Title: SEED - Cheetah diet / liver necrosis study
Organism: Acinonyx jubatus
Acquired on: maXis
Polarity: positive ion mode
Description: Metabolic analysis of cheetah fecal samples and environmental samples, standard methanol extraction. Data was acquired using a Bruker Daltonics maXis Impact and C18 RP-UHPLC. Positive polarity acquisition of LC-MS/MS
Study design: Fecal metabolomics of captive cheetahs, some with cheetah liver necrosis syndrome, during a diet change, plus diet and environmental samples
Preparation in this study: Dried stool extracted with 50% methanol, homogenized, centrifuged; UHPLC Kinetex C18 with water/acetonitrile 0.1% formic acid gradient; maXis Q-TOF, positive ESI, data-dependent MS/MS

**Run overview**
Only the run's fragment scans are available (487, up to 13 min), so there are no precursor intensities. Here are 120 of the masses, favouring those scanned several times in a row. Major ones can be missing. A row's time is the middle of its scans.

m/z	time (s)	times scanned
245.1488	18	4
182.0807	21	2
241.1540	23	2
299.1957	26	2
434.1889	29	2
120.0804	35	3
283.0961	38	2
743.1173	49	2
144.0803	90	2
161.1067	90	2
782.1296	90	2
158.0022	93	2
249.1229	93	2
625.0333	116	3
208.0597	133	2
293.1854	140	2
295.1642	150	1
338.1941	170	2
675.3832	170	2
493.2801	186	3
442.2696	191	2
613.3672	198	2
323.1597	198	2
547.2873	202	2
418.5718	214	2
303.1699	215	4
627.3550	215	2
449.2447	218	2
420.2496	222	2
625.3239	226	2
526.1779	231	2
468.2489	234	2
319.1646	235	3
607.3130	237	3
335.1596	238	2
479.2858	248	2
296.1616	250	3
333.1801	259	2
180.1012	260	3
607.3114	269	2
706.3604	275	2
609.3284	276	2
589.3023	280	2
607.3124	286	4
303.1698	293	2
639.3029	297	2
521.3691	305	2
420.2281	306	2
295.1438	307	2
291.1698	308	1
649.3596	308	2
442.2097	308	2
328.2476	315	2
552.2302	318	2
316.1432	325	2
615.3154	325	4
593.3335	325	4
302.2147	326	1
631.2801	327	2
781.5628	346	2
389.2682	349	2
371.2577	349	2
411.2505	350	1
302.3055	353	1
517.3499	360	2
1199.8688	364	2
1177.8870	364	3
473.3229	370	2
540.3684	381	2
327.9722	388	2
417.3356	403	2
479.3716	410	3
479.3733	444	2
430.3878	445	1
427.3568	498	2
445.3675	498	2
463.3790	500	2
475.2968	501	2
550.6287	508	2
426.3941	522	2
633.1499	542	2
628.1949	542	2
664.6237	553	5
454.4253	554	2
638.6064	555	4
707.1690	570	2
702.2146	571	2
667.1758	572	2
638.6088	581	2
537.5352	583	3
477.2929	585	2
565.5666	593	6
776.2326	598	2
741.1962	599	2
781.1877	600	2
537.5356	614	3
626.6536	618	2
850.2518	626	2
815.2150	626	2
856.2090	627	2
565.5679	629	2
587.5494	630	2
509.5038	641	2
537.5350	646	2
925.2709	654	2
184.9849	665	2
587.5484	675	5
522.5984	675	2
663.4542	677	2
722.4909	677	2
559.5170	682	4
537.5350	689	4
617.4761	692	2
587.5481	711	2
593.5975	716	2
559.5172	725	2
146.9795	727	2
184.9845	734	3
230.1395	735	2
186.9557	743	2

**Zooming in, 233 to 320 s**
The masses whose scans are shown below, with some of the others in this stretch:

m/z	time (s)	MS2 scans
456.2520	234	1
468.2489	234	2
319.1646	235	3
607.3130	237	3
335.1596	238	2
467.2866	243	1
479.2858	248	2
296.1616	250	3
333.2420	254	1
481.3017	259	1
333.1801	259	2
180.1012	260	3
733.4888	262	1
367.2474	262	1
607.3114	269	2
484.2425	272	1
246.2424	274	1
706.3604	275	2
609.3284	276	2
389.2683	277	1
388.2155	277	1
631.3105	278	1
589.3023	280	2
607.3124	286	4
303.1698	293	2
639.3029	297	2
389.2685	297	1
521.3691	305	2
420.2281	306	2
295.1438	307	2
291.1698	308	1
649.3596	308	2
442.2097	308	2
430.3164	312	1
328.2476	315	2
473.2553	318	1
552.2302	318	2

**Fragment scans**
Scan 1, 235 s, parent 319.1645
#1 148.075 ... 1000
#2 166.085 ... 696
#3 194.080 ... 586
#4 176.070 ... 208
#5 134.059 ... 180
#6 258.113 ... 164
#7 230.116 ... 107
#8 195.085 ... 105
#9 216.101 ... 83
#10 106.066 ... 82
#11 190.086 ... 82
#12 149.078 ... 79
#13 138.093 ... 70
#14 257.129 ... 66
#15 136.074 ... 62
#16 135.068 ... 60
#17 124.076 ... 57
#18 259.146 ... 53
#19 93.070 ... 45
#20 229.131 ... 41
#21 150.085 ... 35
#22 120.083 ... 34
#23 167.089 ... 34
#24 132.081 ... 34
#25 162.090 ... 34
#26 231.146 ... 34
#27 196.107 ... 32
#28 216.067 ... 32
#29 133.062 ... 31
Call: Ion C17H23N2O4+, likely [M+H]+ of C17H22N2O4; structure open.
Annotated peaks:
  258.113 C15H16NO3+
  257.129 C15H17N2O2+
  230.116 C14H16NO2+
  216.101 C13H14NO2+
  194.080 C10H12NO3+
  190.086 C11H12NO2+
  176.070 C10H10NO2+
  166.085 C9H12NO2+
  148.075 C9H10NO+
  134.059 C8H8NO+
  124.076 C7H10NO+
  106.066 C7H8N+
  93.070 C7H9+

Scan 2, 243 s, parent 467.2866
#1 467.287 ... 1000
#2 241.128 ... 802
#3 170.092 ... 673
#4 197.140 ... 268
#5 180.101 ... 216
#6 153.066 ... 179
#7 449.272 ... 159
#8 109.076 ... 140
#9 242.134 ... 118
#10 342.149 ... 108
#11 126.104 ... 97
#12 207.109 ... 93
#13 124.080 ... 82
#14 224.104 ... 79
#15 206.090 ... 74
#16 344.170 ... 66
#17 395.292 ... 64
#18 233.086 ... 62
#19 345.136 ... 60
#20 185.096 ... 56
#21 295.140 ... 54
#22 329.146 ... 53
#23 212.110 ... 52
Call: Ion C23H39N4O6+, likely [M+H]+ of C23H38N4O6; structure open.
Possible structures for C23H38N4O6 [M+H]+ (probability):
  Cn1cncc1CC(NC(=O)CCNC(=O)CCCCCCCCCCCC(=O)O)C(=O)O (in silico) (0.22)
  none of these (0.78)
Annotated peaks:
  467.287 C23H39N4O6+ (precursor)
  329.146 C13H21N4O6+
  295.140 C13H19N4O4+
  241.128 C10H17N4O3+
  233.086 C7H13N4O5+
  207.109 C6H15N4O4+
  185.096 C13H13O+
  180.101 C10H14NO2+
  170.092 C7H12N3O2+
  153.066 C7H9N2O2+
  109.076 C6H9N2+

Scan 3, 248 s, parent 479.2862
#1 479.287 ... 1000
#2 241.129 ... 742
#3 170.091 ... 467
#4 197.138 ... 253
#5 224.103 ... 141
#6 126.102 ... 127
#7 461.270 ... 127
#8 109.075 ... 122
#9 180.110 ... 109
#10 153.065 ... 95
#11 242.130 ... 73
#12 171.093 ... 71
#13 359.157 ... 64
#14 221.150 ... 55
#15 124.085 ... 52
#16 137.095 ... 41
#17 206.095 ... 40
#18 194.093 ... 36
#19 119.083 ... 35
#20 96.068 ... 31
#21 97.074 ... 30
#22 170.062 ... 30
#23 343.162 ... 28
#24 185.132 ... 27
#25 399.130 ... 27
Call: Tentative composition C24H39N4O6+.
Annotated peaks:
  479.287 C24H39N4O6+ (precursor)
  241.129 C10H17N4O3+
  224.103 C10H14N3O3+
  221.150 C9H21N2O4+
  206.095 C15H12N+
  197.138 C9H17N4O+
  170.091 C7H12N3O2+
  153.065 C7H9N2O2+
  137.095 C9H13O+
  126.102 C6H12N3+

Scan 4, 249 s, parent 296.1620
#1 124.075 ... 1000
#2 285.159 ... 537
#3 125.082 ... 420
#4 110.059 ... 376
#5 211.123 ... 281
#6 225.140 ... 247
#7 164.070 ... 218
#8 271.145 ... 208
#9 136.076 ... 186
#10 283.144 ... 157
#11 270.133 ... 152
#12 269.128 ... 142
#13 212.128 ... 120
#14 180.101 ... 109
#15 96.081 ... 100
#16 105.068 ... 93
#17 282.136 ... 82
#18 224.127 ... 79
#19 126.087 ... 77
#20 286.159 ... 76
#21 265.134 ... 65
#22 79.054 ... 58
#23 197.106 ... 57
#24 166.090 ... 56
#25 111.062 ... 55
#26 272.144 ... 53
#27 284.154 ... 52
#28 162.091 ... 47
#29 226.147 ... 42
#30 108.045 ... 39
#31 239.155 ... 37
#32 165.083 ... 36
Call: Small ions: 136.076 C8H10NO+, 96.081 C6H10N+, 79.054 C6H7+.

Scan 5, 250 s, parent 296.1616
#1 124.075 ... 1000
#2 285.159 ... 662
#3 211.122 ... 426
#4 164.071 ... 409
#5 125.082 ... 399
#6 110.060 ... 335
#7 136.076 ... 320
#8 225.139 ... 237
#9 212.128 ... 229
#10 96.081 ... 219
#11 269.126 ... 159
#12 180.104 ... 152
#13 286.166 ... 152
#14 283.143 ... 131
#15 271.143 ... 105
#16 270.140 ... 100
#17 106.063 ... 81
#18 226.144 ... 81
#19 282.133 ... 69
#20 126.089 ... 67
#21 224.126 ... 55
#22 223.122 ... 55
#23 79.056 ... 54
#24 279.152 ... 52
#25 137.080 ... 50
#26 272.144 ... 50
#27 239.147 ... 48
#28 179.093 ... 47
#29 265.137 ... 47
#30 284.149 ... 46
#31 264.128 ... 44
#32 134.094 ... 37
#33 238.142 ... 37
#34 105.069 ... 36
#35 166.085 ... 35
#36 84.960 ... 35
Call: Small ions: 136.076 C8H10NO+, 96.081 C6H10N+.

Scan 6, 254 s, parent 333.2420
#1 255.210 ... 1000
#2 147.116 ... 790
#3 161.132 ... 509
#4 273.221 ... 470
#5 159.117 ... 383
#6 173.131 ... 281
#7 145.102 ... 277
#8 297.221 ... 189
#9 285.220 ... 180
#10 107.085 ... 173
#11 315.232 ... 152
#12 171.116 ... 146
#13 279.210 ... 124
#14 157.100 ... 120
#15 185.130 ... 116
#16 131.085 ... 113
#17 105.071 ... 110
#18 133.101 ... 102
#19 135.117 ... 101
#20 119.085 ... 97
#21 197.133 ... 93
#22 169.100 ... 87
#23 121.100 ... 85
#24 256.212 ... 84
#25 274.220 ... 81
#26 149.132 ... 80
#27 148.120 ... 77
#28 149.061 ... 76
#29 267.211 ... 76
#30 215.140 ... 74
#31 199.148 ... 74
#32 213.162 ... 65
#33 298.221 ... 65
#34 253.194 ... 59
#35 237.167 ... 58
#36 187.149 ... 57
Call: Composition C21H33O3+; not identified further.
Possible structures for C21H32O3 [M+H]+ (probability):
  17alpha-hydroxypregnenolone, CC(=O)C1(O)CCC2C3CC=C4CC(O)CCC4(C)C3CCC21C (0.24)
  CC(=O)C12OC1CC1C3CCC4CC(O)CCC4(C)C3CCC12C (0.08)
  Epiandrosterone acetate, CC(=O)OC1CCC2(C)C(CCC3C4CCC(=O)C4(C)CCC32)C1 (0.07)
  Dihydrotestosterone acetate, CC(=O)OC1CCC2C3CCC4CC(=O)CCC4(C)C3CCC12C (0.05)
  CC(=O)OC1CCC2C3CCC4CC(=O)CCC4C3(C)CCC12C (0.05)
  none of these (0.51)
Annotated peaks:
  315.232 C21H31O2+
  297.221 C21H29O+
  285.220 C20H29O+
  279.210 C21H27+
  273.221 C19H29O+
  267.211 C20H27+
  255.210 C19H27+
  253.194 C19H25+
  199.148 C15H19+
  173.131 C13H17+
  171.116 C13H15+
  169.100 C13H13+
  161.132 C12H17+
  159.117 C12H15+
  157.100 C12H13+
  149.132 C11H17+
  147.116 C11H15+
  145.102 C11H13+
  135.117 C10H15+
  133.101 C10H13+
  131.085 C10H11+
  121.100 C9H13+
  119.085 C9H11+
  107.085 C8H11+
  105.071 C8H9+

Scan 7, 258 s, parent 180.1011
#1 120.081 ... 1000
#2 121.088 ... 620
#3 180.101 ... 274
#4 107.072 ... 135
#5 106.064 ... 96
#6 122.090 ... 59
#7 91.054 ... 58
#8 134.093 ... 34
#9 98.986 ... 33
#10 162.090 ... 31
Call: Ion C10H14NO2+, likely [M+H]+ of C10H13NO2; structure open.
Annotated peaks:
  180.101 C10H14NO2+ (precursor)
  121.088 C8H11N+•
  120.081 C8H10N+
  107.072 C7H9N+•
  106.064 C7H8N+
  91.054 C7H7+

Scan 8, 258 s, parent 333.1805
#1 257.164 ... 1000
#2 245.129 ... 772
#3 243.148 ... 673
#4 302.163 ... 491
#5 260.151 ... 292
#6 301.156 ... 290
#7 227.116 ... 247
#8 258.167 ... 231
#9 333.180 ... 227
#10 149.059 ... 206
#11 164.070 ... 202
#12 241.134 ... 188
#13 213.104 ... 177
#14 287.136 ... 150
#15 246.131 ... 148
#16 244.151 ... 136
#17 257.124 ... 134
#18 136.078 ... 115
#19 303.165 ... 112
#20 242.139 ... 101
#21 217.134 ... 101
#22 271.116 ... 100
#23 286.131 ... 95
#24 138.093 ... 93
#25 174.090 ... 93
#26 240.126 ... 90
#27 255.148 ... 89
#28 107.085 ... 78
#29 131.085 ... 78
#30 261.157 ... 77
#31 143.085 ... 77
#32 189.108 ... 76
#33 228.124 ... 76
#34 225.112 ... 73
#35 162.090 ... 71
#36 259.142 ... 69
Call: Ion C18H25N2O4+, likely [M+H]+ of C18H24N2O4; structure open.
Annotated peaks:
  333.180 C18H25N2O4+ (precursor)
  302.163 C17H22N2O3+•
  260.151 C15H20N2O2+•
  259.142 C15H19N2O2+
  257.164 C16H21N2O+
  255.148 C16H19N2O+
  245.129 C14H17N2O2+
  243.148 C15H19N2O+
  242.139 C12H20NO4+
  241.134 C15H17N2O+
  227.116 C14H15N2O+
  225.112 C12H17O4+
  217.134 C13H17N2O+
  174.090 C11H12NO+
  164.070 C9H10NO2+
  149.059 C9H9O2+
  143.085 C11H11+
  131.085 C10H11+
  107.085 C8H11+

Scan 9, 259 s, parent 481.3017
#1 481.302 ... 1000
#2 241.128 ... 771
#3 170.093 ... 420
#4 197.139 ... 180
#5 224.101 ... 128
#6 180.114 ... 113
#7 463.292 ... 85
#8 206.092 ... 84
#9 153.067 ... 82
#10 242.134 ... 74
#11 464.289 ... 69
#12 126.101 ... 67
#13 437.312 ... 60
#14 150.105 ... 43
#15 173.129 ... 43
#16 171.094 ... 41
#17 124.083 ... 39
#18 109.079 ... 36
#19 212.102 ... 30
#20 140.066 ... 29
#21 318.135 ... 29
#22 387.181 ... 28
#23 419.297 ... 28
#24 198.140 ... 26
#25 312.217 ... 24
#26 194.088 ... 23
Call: Ion C24H41N4O6+, likely [M+H]+ of C24H40N4O6; structure open.
Possible structures for C24H40N4O6 [M+H]+ (probability):
  Cn1cncc1CC(NC(=O)CCNC(=O)CCCCCCCCCCCCC(=O)O)C(=O)O (in silico) (0.25)
  none of these (0.75)
Annotated peaks:
  481.302 C24H41N4O6+ (precursor)
  463.292 C24H39N4O5+
  437.312 C23H41N4O4+
  241.128 C10H17N4O3+
  224.101 C10H14N3O3+
  206.092 C10H12N3O2+
  197.139 C9H17N4O+
  180.114 C11H16O2+•
  170.093 C7H12N3O2+

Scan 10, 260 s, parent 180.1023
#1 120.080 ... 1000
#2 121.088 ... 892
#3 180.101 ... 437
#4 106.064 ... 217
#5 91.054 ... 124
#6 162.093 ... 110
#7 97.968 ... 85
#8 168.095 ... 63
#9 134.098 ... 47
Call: Ion C10H14NO2+, likely [M+H]+ of C10H13NO2; structure open.
Annotated peaks:
  180.101 C10H14NO2+ (precursor)
  121.088 C8H11N+•
  120.080 C8H10N+
  91.054 C7H7+

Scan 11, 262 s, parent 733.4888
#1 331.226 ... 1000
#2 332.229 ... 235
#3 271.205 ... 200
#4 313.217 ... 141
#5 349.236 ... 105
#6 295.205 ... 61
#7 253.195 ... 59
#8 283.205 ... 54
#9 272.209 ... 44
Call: Composition C42H69O10+; not identified further.
Annotated peaks:
  349.236 C21H33O4+
  331.226 C21H31O3+
  313.217 C21H29O2+
  295.205 C21H27O+
  283.205 C20H27O+
  271.205 C19H27O+
  253.195 C19H25+

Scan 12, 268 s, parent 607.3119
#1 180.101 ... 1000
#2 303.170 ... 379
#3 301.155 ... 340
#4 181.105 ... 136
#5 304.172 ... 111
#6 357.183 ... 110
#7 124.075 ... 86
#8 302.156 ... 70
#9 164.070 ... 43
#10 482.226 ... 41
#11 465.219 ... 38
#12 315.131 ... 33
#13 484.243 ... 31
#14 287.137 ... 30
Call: Ion C33H43N4O7+, likely [M+H]+ of C33H42N4O7; structure open.
Annotated peaks:
  482.226 C26H32N3O6+
  357.183 C25H25O2+
  303.170 C17H23N2O3+
  301.155 C17H21N2O3+
  180.101 C10H14NO2+
  164.070 C9H10NO2+
  124.075 C7H10NO+

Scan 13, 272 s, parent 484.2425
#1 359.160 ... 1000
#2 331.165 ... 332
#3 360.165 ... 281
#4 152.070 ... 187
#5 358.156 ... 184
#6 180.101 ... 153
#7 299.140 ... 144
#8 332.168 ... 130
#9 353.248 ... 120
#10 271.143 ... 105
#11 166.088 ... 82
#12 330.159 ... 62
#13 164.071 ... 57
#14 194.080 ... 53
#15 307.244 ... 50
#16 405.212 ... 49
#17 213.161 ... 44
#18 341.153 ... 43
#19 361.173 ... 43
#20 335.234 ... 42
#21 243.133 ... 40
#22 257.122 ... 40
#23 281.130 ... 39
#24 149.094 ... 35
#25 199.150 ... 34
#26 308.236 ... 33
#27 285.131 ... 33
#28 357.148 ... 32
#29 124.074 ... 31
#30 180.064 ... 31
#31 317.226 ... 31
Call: Composition C26H34N3O6+; not identified further.
Annotated peaks:
  361.173 C19H25N2O5+
  359.160 C19H23N2O5+
  358.156 C24H22O3+•
  353.248 C24H33O2+
  341.153 C24H21O2+
  331.165 C18H23N2O4+
  271.143 C16H19N2O2+
  243.133 C11H19N2O4+
  194.080 C10H12NO3+
  180.101 C10H14NO2+
  164.071 C9H10NO2+
  152.070 C8H10NO2+

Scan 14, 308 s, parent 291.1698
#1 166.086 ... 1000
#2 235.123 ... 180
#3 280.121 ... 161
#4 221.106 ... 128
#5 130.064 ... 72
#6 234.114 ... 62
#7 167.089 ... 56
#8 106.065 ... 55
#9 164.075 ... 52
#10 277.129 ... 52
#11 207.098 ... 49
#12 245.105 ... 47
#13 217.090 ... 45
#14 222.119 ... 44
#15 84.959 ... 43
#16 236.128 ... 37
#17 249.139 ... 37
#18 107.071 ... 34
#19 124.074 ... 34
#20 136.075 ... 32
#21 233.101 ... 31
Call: Tentative composition C16H23N2O3+.
Annotated peaks:
  221.106 C15H13N2+
  166.086 C9H12NO2+
  130.064 C9H8N+
  106.065 C7H8N+

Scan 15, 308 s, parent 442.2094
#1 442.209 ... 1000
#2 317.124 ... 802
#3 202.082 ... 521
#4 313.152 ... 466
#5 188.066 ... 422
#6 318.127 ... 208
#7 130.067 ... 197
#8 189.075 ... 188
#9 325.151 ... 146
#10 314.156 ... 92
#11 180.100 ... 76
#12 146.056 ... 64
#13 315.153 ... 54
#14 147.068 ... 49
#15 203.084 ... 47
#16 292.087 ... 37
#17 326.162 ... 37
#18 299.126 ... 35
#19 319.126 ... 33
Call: Ion C25H29N3NaO3+, likely [M+Na]+ of C25H29N3O3; structure open.
Annotated peaks:
  442.209 C25H29N3NaO3+ (precursor)
  326.162 C20H21N3Na+
  325.151 C17H22N2NaO3+
  317.124 C18H18N2NaO2+
  313.152 C16H22N2NaO3+
  189.075 C9H12NNaO2+•
  180.100 C8H15NNaO2+

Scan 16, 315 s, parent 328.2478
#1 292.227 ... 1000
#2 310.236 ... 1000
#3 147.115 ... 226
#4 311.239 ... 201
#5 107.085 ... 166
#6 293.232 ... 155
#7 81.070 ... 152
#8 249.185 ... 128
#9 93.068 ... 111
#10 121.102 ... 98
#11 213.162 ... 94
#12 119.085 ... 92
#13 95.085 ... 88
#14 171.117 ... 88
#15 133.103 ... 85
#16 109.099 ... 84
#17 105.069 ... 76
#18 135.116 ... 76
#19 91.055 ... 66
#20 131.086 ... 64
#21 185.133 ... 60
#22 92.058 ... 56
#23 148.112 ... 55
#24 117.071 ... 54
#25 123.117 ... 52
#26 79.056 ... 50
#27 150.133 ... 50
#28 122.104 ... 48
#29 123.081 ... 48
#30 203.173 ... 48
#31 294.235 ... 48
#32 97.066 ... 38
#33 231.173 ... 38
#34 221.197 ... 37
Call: A weak lead: NAE 16:2;O2, C18H33NO4, [M+H]+.
Annotated peaks:
  310.236 C18H32NO3+
  292.227 C18H30NO2+
  249.185 C16H25O2+
  213.162 C16H21+
  171.117 C13H15+
  148.112 C10H14N+
  135.116 C10H15+
  131.086 C10H11+
  123.117 C9H15+
  123.081 C8H11O+
  119.085 C9H11+
  107.085 C8H11+
  105.069 C8H9+
  95.085 C7H11+
  91.055 C7H7+
  81.070 C6H9+

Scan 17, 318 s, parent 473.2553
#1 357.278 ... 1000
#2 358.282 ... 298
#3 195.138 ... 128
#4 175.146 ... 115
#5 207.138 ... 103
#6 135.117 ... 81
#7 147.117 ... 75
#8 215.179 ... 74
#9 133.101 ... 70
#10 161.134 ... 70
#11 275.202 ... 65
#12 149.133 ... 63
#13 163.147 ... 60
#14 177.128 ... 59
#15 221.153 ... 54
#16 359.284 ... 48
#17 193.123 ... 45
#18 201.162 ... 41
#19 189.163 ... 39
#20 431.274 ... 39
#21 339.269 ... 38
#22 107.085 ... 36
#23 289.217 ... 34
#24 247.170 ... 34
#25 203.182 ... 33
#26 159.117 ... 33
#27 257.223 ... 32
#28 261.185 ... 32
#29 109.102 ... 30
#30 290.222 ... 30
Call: Tentative composition C24H41O7S+. This scan alone may not settle the call. Much of the strong signal is not assigned to this ion.

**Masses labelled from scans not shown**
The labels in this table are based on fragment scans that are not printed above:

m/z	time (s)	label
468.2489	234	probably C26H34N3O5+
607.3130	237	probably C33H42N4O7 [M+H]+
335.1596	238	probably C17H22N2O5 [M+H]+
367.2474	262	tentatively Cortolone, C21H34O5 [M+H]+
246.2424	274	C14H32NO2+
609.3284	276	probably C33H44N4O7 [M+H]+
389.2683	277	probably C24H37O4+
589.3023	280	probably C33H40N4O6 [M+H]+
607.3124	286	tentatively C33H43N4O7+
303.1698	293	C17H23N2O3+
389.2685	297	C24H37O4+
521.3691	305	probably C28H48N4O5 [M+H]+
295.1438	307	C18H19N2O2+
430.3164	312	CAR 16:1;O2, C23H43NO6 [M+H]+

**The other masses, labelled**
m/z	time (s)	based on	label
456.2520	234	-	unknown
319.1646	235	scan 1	probably C17H22N2O4 [M+H]+
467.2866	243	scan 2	probably C23H38N4O6 [M+H]+
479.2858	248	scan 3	tentatively C24H39N4O6+
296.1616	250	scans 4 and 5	unknown
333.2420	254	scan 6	C21H33O3+
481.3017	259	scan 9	probably C24H40N4O6 [M+H]+
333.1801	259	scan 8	probably C18H24N2O4 [M+H]+
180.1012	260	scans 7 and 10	probably C10H13NO2 [M+H]+
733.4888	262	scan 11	C42H69O10+
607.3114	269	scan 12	probably C33H42N4O7 [M+H]+
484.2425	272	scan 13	C26H34N3O6+
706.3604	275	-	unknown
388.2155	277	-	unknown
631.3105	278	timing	probably [M+Na]+ of the molecule that gives 609.3284 (C33H44N4O7)
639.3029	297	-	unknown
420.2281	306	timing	probably [M+H]+ of the molecule that gives 442.2097 (C25H29N3O3)
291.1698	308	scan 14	tentatively C16H23N2O3+
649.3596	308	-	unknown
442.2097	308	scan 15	probably C25H29N3O3 [M+Na]+
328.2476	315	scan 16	tentatively NAE 16:2;O2, C18H33NO4 [M+H]+
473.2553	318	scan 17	tentatively C24H41O7S+ (the spectrum may be mixed)
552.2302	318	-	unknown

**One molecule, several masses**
- At 276 s, 2 masses probably come from one molecule, C33H44N4O7: 609.3284 [M+H]+ and 631.3105 [M+Na]+.
- At 308 s, 2 masses probably come from one molecule, C25H29N3O3: 442.2097 [M+Na]+ and 420.2281 [M+H]+.